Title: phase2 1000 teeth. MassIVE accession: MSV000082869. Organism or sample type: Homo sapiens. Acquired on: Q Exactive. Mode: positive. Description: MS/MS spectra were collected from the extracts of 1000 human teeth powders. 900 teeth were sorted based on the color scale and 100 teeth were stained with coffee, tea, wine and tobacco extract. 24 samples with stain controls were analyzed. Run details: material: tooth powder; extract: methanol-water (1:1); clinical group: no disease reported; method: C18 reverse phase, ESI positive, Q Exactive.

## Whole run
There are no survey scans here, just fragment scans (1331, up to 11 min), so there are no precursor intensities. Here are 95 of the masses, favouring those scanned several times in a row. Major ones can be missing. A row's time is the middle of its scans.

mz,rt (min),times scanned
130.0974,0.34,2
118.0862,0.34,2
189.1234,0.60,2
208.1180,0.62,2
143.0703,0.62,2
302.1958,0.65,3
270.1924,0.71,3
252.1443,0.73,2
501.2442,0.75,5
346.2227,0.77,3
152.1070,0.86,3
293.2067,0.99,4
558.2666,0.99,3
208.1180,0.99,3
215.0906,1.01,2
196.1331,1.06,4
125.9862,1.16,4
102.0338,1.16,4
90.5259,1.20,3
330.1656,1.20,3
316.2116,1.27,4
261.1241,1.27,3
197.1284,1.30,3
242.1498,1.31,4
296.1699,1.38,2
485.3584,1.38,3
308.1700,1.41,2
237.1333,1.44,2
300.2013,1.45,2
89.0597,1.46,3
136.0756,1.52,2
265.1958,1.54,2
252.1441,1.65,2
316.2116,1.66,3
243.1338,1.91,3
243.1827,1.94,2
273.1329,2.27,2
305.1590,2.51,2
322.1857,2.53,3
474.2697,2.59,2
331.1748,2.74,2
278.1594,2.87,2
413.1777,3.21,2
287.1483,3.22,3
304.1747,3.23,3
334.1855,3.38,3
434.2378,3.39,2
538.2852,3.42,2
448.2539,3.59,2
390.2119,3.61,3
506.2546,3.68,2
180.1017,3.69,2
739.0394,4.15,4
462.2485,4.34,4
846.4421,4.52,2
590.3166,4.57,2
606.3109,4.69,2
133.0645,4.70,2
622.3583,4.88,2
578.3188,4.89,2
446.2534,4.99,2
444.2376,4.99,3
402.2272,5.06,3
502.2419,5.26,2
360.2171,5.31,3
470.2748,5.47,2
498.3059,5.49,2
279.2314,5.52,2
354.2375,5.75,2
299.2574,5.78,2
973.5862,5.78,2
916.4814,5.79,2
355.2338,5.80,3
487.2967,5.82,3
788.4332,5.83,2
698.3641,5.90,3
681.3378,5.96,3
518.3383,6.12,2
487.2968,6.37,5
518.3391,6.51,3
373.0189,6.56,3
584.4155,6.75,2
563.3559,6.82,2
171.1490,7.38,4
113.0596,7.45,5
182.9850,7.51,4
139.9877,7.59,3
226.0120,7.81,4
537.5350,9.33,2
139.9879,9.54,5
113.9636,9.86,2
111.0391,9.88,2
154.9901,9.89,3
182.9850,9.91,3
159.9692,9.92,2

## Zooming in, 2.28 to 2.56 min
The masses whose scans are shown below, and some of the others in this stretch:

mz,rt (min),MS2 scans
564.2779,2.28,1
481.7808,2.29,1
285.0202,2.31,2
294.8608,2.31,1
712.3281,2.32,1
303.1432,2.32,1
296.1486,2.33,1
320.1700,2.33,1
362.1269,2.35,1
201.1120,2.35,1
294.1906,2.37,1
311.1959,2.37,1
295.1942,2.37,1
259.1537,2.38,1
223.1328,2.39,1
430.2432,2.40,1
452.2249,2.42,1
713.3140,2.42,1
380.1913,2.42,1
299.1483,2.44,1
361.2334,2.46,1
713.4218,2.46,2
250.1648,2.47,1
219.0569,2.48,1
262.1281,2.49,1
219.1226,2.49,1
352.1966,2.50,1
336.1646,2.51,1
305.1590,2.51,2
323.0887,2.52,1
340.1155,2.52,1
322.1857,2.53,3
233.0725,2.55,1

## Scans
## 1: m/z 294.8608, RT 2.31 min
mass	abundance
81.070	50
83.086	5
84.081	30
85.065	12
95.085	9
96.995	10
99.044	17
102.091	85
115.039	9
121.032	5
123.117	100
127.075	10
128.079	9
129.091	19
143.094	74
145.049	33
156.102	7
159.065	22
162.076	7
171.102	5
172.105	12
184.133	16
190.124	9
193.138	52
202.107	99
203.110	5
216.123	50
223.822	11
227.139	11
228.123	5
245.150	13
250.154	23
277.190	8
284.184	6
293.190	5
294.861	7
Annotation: Low-mass fragments fit 85.065 C5H9O+, 84.081 C5H10N+, 83.086 C6H11+, 81.070 C6H9+. Often a marker: 84.081 (lysine or pipecolate immonium); isomers are possible.

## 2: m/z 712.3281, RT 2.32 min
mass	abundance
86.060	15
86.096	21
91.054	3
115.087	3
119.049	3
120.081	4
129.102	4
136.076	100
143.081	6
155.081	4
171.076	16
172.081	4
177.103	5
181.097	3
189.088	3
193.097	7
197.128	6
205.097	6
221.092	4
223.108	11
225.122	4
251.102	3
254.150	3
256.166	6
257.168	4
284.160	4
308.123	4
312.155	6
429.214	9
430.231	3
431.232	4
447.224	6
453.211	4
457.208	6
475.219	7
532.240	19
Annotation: Ion C34H46N7O10+, likely [M+H]+ of C34H45N7O10; structure open. Confidence 0.87.
Fragment ions:
532.240: C25H34N5O8+ (C9H12N2O2 lost)
475.219: C23H31N4O7+
431.232: C27H31N2O3+
256.166: C12H22N3O3+
223.108: C11H15N2O3+
221.092: C11H13N2O3+
205.097: C11H13N2O2+
197.128: C10H17N2O2+
193.097: C10H13N2O2+
177.103: C10H13N2O+
171.076: C7H11N2O3+
155.081: C7H11N2O2+
143.081: C6H11N2O2+
136.076: C8H10NO+
129.102: C6H13N2O+
120.081: C8H10N+
86.096: C5H12N+
86.060: C4H8NO+
Possible structures for C34H45N7O10 [M+H]+ (probability):
CC(C)CC(NC(=O)C1CCC(=O)N1)C(=O)NC(CO)C(=O)NC(Cc1ccc(O)cc1)C(=O)NCC(=O)NC(Cc1ccc(O)cc1)C(N)=O (in silico), p=11%
CCC(C)C(NC(=O)C1CCC(=O)N1)C(=O)NC(CO)C(=O)NC(Cc1ccc(O)cc1)C(=O)NCC(=O)NC(Cc1ccc(O)cc1)C(N)=O (in silico), p=3%
none of these, p=86%

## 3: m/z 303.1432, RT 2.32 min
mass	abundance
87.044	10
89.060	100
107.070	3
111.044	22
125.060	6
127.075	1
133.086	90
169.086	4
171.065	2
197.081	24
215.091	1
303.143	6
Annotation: Ion formula probably C14H23O7+. Confidence 0.53.
Fragment ions:
303.143: precursor
197.081: C10H13O4+ (C4H10O3 lost)
133.086: C6H13O3+ (C8H10O4 lost)
125.060: C7H9O2+ (C7H14O5 lost)
111.044: C6H7O2+ (C8H16O5 lost)
89.060: C4H9O2+
87.044: C4H7O2+

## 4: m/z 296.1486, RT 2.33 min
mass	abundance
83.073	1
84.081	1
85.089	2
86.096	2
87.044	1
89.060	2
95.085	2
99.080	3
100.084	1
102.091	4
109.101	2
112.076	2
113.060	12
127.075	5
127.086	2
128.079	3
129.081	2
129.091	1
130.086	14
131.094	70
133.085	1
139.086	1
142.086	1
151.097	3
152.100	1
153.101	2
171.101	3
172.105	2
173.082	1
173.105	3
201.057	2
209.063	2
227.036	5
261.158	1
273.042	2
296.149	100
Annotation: Ion formula probably C15H22NO5+. A better scan would help confirm this. Confidence 0.69.
Fragment ions:
296.149: precursor
151.097: C6H15O4+ (C9H7NO lost)
130.086: C6H12NO2+ (C9H10O3 lost)
127.075: C7H11O2+ (C8H11NO3 lost)
113.060: C6H9O2+ (C9H13NO3 lost)
102.091: C5H12NO+ (C10H10O4 lost)

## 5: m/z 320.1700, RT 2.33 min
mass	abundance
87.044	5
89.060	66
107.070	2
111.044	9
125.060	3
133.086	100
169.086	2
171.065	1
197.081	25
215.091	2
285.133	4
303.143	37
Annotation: Ion C14H26NO7+, likely [M+NH4]+ of C14H22O7; structure open. Confidence 0.97.
Fragment ions:
303.143: C14H23O7+ (NH3 lost)
133.086: C6H13O3+ (C8H13NO4 lost)
111.044: C6H7O2+
89.060: C4H9O2+
87.044: C4H7O2+

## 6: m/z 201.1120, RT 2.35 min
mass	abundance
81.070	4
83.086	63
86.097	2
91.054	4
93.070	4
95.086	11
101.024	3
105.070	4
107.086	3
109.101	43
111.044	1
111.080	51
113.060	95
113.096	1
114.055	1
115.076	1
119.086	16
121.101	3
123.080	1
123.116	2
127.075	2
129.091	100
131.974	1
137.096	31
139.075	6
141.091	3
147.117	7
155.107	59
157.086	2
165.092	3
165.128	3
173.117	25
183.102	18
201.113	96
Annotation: Composition C10H17O4+; not identified further. Confidence 1.00.
Fragment ions:
201.113: precursor
183.102: C10H15O3+ (H2O lost)
173.117: C9H17O3+ (CO lost)
155.107: C9H15O2+ (CH2O2 lost)
139.075: C8H11O2+ (C2H6O2 lost)
137.096: C9H13O+ (CH2O2 + H2O lost)
129.091: C7H13O2+ (C3H4O2 lost)
119.086: C9H11+
113.060: C6H9O2+ (C4H8O2 lost)
111.080: C7H11O+ (C3H6O3 lost)
109.101: C8H13+ (C2H4O4 lost)
95.086: C7H11+ (C3H6O4 lost)
91.054: C7H7+
83.086: C6H11+ (C4H6O4 lost)
81.070: C6H9+ (C4H8O4 lost)

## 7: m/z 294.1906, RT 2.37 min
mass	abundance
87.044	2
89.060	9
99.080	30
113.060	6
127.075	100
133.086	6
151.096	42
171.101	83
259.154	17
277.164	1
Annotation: Ion C13H28NO6+, likely [M+NH4]+ of C13H24O6; structure open. Confidence 0.99.
Fragment ions:
259.154: C13H23O5+ (H2O + NH3 lost)
151.096: C6H15O4+ (C7H13NO2 lost)
133.086: C6H13O3+ (C7H15NO3 lost)
127.075: C7H11O2+
113.060: C6H9O2+
99.080: C6H11O+ (C7H17NO5 lost)
89.060: C4H9O2+
Possible structures for C13H24O6 [M+NH4]+ (probability):
CC(=O)CCCCC(=O)OCCOCCOCCO (in silico), p=17%
none of these, p=83%

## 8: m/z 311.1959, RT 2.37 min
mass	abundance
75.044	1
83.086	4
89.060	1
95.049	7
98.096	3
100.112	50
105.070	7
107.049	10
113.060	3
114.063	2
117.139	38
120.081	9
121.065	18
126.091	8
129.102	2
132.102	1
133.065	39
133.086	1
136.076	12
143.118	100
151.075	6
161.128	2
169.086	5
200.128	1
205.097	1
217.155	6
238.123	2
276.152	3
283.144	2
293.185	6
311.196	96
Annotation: Ion C16H27N2O4+, likely [M+H]+ of C16H26N2O4; structure open. Confidence 0.99.
Fragment ions:
311.196: precursor
293.185: C16H25N2O3+ (H2O lost)
217.155: C10H21N2O3+ (C6H6O lost)
169.086: C9H13O3+ (C7H14N2O lost)
151.075: C9H11O2+ (C7H16N2O2 lost)
143.118: C7H15N2O+ (C9H12O3 lost)
136.076: C8H10NO+ (C8H17NO3 lost)
133.065: C9H9O+ (C7H18N2O3 lost)
126.091: C7H12NO+ (C9H15NO3 lost)
121.065: C8H9O+ (C8H18N2O3 lost)
120.081: C8H10N+ (C8H17NO4 lost)
117.139: C6H17N2+ (C10H10O4 lost)
107.049: C7H7O+
105.070: C8H9+
100.112: C6H14N+
95.049: C6H7O+
83.086: C6H11+
Possible structures for C16H26N2O4 [M+H]+ (probability):
NCCCCCCNC(=O)OCC(O)COc1ccccc1 (in silico), p=10%
none of these, p=90%

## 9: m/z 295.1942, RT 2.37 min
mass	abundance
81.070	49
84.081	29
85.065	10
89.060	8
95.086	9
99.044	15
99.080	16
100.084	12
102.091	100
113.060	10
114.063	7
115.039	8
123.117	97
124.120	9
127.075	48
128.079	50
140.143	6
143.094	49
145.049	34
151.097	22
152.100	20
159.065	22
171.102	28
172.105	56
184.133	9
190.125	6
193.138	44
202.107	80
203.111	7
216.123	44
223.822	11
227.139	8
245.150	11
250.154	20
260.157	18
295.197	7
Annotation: Composition C13H28NO6+; not identified further. What was isolated is the M+1 isotope of that ion. Confidence 0.93.

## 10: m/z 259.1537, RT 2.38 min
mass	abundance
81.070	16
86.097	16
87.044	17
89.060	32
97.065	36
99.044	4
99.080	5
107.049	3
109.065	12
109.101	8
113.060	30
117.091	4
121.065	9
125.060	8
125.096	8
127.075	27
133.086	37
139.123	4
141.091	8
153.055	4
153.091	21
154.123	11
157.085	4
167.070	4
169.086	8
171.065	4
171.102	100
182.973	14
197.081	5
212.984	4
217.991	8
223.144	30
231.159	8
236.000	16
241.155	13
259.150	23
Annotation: Comes out with scan 7, and the two masses fit one molecule, C13H24O6, as [M+NH4]+ there and [M+H-H2O]+ here. From this scan alone: Low-mass fragments fit 171.102 C9H15O3+, 154.123 C9H16NO+, 133.086 C6H13O3+, 127.075 C7H11O2+, 125.096 C8H13O+, 125.060 C7H9O2+, 113.060 C6H9O2+, 109.101 C8H13+, 109.065 C7H9O+, 97.065 C6H9O+, 89.060 C4H9O2+, 87.044 C4H7O2+, 86.097 C5H12N+, 81.070 C6H9+. Often a marker: 133.086 (polyethylene glycol unit), 89.060 (polyethylene glycol unit), 86.097 (leucine or isoleucine immonium); isomers are possible.

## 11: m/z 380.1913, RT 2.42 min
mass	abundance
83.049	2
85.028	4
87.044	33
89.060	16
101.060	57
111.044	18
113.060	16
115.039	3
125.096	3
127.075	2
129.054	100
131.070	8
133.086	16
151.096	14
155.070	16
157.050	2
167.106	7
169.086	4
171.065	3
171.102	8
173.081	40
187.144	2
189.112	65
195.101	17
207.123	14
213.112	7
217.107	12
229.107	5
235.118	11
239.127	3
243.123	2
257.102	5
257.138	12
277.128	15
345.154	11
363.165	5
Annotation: Ion C16H30NO9+, likely [M+NH4]+ of C16H26O9; structure open. Confidence 0.86.
Fragment ions:
363.165: C16H27O9+ (NH3 lost)
345.154: C16H25O8+ (H2O + NH3 lost)
277.128: C12H21O7+ (C4H9NO2 lost)
257.138: C13H21O5+ (C3H9NO4 lost)
235.118: C10H19O6+ (C6H11NO3 lost)
229.107: C11H17O5+ (C5H13NO4 lost)
217.107: C10H17O5+ (C6H13NO4 lost)
213.112: C11H17O4+ (C5H13NO5 lost)
207.123: C9H19O5+ (C7H11NO4 lost)
195.101: C11H15O3+
189.112: C9H17O4+ (C7H13NO5 lost)
173.081: C8H13O4+
171.102: C9H15O3+
169.086: C9H13O3+
167.106: C10H15O2+
155.070: C8H11O3+
151.096: C6H15O4+
133.086: C6H13O3+
131.070: C6H11O3+
129.054: C6H9O3+
113.060: C6H9O2+
111.044: C6H7O2+
101.060: C5H9O2+
89.060: C4H9O2+
87.044: C4H7O2+

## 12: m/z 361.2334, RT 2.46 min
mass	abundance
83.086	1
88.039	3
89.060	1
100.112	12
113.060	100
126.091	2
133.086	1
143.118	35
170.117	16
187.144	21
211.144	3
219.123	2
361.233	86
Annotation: Tentative formulas, best first: C17H33N2O6+ 0.78. The first would be C17H32N2O6 as [M+H]+. Under C17H33N2O6+: peaks explained: 187.144 C9H19N2O2+, 170.117 C9H16NO2+, 143.118 C7H15N2O+, 113.060 C6H9O2+, 100.112 C6H14N+.

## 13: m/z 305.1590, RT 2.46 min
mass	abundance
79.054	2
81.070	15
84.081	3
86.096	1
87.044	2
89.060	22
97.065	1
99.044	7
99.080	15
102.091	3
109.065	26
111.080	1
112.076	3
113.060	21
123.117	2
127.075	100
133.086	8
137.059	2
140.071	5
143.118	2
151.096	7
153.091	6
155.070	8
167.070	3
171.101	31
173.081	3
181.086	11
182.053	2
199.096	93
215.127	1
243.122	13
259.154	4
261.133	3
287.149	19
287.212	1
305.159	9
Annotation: Ion formula probably C14H25O7+. Confidence 0.82.
Fragment ions:
305.159: precursor
287.149: C14H23O6+ (H2O lost)
243.122: C12H19O5+ (C2H6O2 lost)
199.096: C10H15O4+ (C4H10O3 lost)
171.101: C9H15O3+ (C5H10O4 lost)
155.070: C8H11O3+ (C6H14O4 lost)
153.091: C9H13O2+ (C5H12O5 lost)
151.096: C6H15O4+ (C8H10O3 lost)
133.086: C6H13O3+ (C8H12O4 lost)
127.075: C7H11O2+ (C7H14O5 lost)
113.060: C6H9O2+ (C8H16O5 lost)
109.065: C7H9O+ (C7H16O6 lost)
99.080: C6H11O+
99.044: C5H7O2+
89.060: C4H9O2+
81.070: C6H9+

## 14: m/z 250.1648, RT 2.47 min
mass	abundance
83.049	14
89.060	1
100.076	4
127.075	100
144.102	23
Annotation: Composition C11H24NO5+; not identified further. Confidence 0.92.
Fragment ions:
144.102: C7H14NO2+ (C4H10O3 lost)
127.075: C7H11O2+
83.049: C5H7O+
Possible structures for C11H20O5 [M+NH4]+ (probability):
2-[2-[2-(2-prop-2-ynoxyethoxy)ethoxy]ethoxy]ethanol, C#CCOCCOCCOCCOCCO, p=10%
2-[2-(2-hydroxyethoxy)ethoxy]ethyl 3-methylbut-2-enoate, CC(C)=CC(=O)OCCOCCOCCO, p=5%
2-[2-(2-hydroxyethoxy)ethoxy]ethyl 2-methylbut-2-enoate, CC=C(C)C(=O)OCCOCCOCCO, p=3%
none of these, p=82%

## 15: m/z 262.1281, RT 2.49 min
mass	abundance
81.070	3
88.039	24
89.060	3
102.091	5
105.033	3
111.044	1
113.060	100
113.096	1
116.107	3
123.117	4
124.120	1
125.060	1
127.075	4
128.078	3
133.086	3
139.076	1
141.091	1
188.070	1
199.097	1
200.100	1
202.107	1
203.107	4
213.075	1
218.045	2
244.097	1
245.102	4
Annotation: Composition C11H20NO6+; not identified further. Confidence 0.95.
Fragment ions:
113.060: C6H9O2+ (C5H11NO4 lost)

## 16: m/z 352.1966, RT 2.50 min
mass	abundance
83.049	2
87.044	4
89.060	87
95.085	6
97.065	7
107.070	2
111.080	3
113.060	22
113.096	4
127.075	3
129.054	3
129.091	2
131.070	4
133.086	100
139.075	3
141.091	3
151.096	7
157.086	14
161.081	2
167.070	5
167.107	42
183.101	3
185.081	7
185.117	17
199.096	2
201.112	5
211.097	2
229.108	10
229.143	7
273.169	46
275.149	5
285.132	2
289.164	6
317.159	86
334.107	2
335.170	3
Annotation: Ion formula probably C15H30NO8+. Confidence 0.65.
Fragment ions:
317.159: C15H25O7+ (H2O + NH3 lost)
289.164: C14H25O6+ (CH5NO2 lost)
275.149: C13H23O6+ (C2H7NO2 lost)
273.169: C14H25O5+ (CH5NO3 lost)
229.143: C12H21O4+ (C3H9NO4 lost)
201.112: C10H17O4+ (C5H13NO4 lost)
185.117: C10H17O3+ (C5H13NO5 lost)
185.081: C9H13O4+
167.107: C10H15O2+
167.070: C9H11O3+
157.086: C8H13O3+ (C7H17NO5 lost)
151.096: C6H15O4+
133.086: C6H13O3+
113.060: C6H9O2+
97.065: C6H9O+
95.085: C7H11+
89.060: C4H9O2+
87.044: C4H7O2+

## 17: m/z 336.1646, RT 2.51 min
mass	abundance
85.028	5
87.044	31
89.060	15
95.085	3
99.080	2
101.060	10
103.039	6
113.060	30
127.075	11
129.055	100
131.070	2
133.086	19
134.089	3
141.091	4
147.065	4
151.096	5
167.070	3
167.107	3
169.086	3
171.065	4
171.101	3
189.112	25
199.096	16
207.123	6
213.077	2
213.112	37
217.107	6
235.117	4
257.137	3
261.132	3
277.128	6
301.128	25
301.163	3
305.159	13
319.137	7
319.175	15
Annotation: Ion C14H26NO8+, likely [M+NH4]+ of C14H22O8; structure open. Confidence 0.98.
Fragment ions:
319.137: C14H23O8+ (NH3 lost)
301.128: C14H21O7+ (H2O + NH3 lost)
277.128: C12H21O7+ (C2H5NO lost)
235.117: C10H19O6+ (C4H7NO2 lost)
217.107: C10H17O5+ (C4H9NO3 lost)
213.112: C11H17O4+ (C3H9NO4 lost)
207.123: C9H19O5+ (C5H7NO3 lost)
199.096: C10H15O4+ (C4H11NO4 lost)
189.112: C9H17O4+ (C5H9NO4 lost)
171.065: C8H11O4+ (C6H15NO4 lost)
151.096: C6H15O4+ (C8H11NO4 lost)
147.065: C6H11O4+ (C8H15NO4 lost)
141.091: C8H13O2+ (C6H13NO6 lost)
133.086: C6H13O3+
129.055: C6H9O3+
127.075: C7H11O2+
113.060: C6H9O2+
103.039: C4H7O3+
101.060: C5H9O2+
89.060: C4H9O2+
87.044: C4H7O2+
85.028: C4H5O2+
Possible structures for C14H22O8 [M+NH4]+ (probability):
CC(=O)CC(=O)OCCOCCOCCOC(=O)CC(C)=O, p=26%
none of these, p=74%

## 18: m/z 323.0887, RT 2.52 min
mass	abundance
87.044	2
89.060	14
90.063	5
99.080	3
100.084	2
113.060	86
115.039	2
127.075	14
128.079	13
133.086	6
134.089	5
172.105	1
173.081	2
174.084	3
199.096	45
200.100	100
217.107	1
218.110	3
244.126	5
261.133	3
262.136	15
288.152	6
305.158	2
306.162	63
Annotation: Ion formula probably C12H20O8P+. Some main peaks are unassigned, so the spectrum may be mixed.

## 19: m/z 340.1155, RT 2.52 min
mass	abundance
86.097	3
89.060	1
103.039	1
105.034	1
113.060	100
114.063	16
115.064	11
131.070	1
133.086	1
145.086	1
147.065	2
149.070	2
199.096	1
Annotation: [M+NH4]+ of C12H19O8P; best candidate, uncertain: C=C(C)C(=O)OCCOP(=O)(O)OCCOC(=O)C(=C)C. Confidence 0.69.
Fragment ions:
113.060: C6H9O2+
Possible structures for C12H19O8P [M+NH4]+ (probability):
C=C(C)C(=O)OCCOP(=O)(O)OCCOC(=O)C(=C)C, p=69%
none of these, p=31%

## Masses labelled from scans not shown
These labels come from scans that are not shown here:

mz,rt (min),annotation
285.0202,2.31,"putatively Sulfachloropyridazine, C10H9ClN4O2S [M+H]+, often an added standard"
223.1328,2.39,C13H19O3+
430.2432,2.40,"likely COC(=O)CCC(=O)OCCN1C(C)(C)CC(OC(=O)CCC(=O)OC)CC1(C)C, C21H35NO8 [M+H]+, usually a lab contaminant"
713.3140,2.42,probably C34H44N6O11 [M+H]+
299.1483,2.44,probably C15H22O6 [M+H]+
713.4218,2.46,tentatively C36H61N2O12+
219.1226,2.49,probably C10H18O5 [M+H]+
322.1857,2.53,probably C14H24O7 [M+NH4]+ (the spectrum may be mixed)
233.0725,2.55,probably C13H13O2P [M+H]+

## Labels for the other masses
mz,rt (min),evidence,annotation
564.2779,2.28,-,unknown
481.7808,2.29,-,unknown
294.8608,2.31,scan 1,unknown
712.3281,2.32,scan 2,probably C34H45N7O10 [M+H]+
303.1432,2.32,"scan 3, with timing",probably [M+H]+ of the molecule that gives 320.1700 (C14H22O7)
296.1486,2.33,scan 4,tentatively C15H22NO5+
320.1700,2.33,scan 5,probably C14H22O7 [M+NH4]+
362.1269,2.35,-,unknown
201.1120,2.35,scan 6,C10H17O4+
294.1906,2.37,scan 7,probably C13H24O6 [M+NH4]+
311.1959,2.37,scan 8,probably C16H26N2O4 [M+H]+
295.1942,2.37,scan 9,perhaps an isotope peak of C13H28NO6+
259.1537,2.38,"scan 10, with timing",probably [M+H-H2O]+ of the molecule that gives 294.1906 (C13H24O6)
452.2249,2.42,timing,"probably [M+Na]+ of the molecule that gives 430.2432 (C21H35NO8), usually a lab contaminant"
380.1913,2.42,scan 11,probably C16H26O9 [M+NH4]+
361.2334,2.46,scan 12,unknown
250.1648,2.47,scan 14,C11H24NO5+
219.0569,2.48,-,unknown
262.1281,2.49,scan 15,C11H20NO6+
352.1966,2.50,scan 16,tentatively C15H30NO8+
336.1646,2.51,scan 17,probably C14H22O8 [M+NH4]+
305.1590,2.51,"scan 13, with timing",probably [M+H]+ of the molecule that gives 322.1857 (C14H24O7)
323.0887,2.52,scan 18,tentatively C12H20O8P+ (the spectrum may be mixed)
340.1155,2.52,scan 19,"tentatively C=C(C)C(=O)OCCOP(=O)(O)OCCOC(=O)C(=C)C, C12H19O8P [M+NH4]+"

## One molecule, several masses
- At 2.33 min, 2 masses probably come from one molecule, C14H22O7: 320.1700 [M+NH4]+ and 303.1432 [M+H]+.
- At 2.37 min, 2 masses probably come from one molecule, C13H24O6: 294.1906 [M+NH4]+ and 259.1537 [M+H-H2O]+.
- At 2.40 min, 2 masses probably come from one molecule, likely COC(=O)CCC(=O)OCCN1C(C)(C)CC(OC(=O)CCC(=O)OC)CC1(C)C (C21H35NO8), usually a lab contaminant: 430.2432 [M+H]+ and 452.2249 [M+Na]+.
- At 2.53 min, 2 masses probably come from one molecule, C14H24O7: 322.1857 [M+NH4]+ and 305.1590 [M+H]+.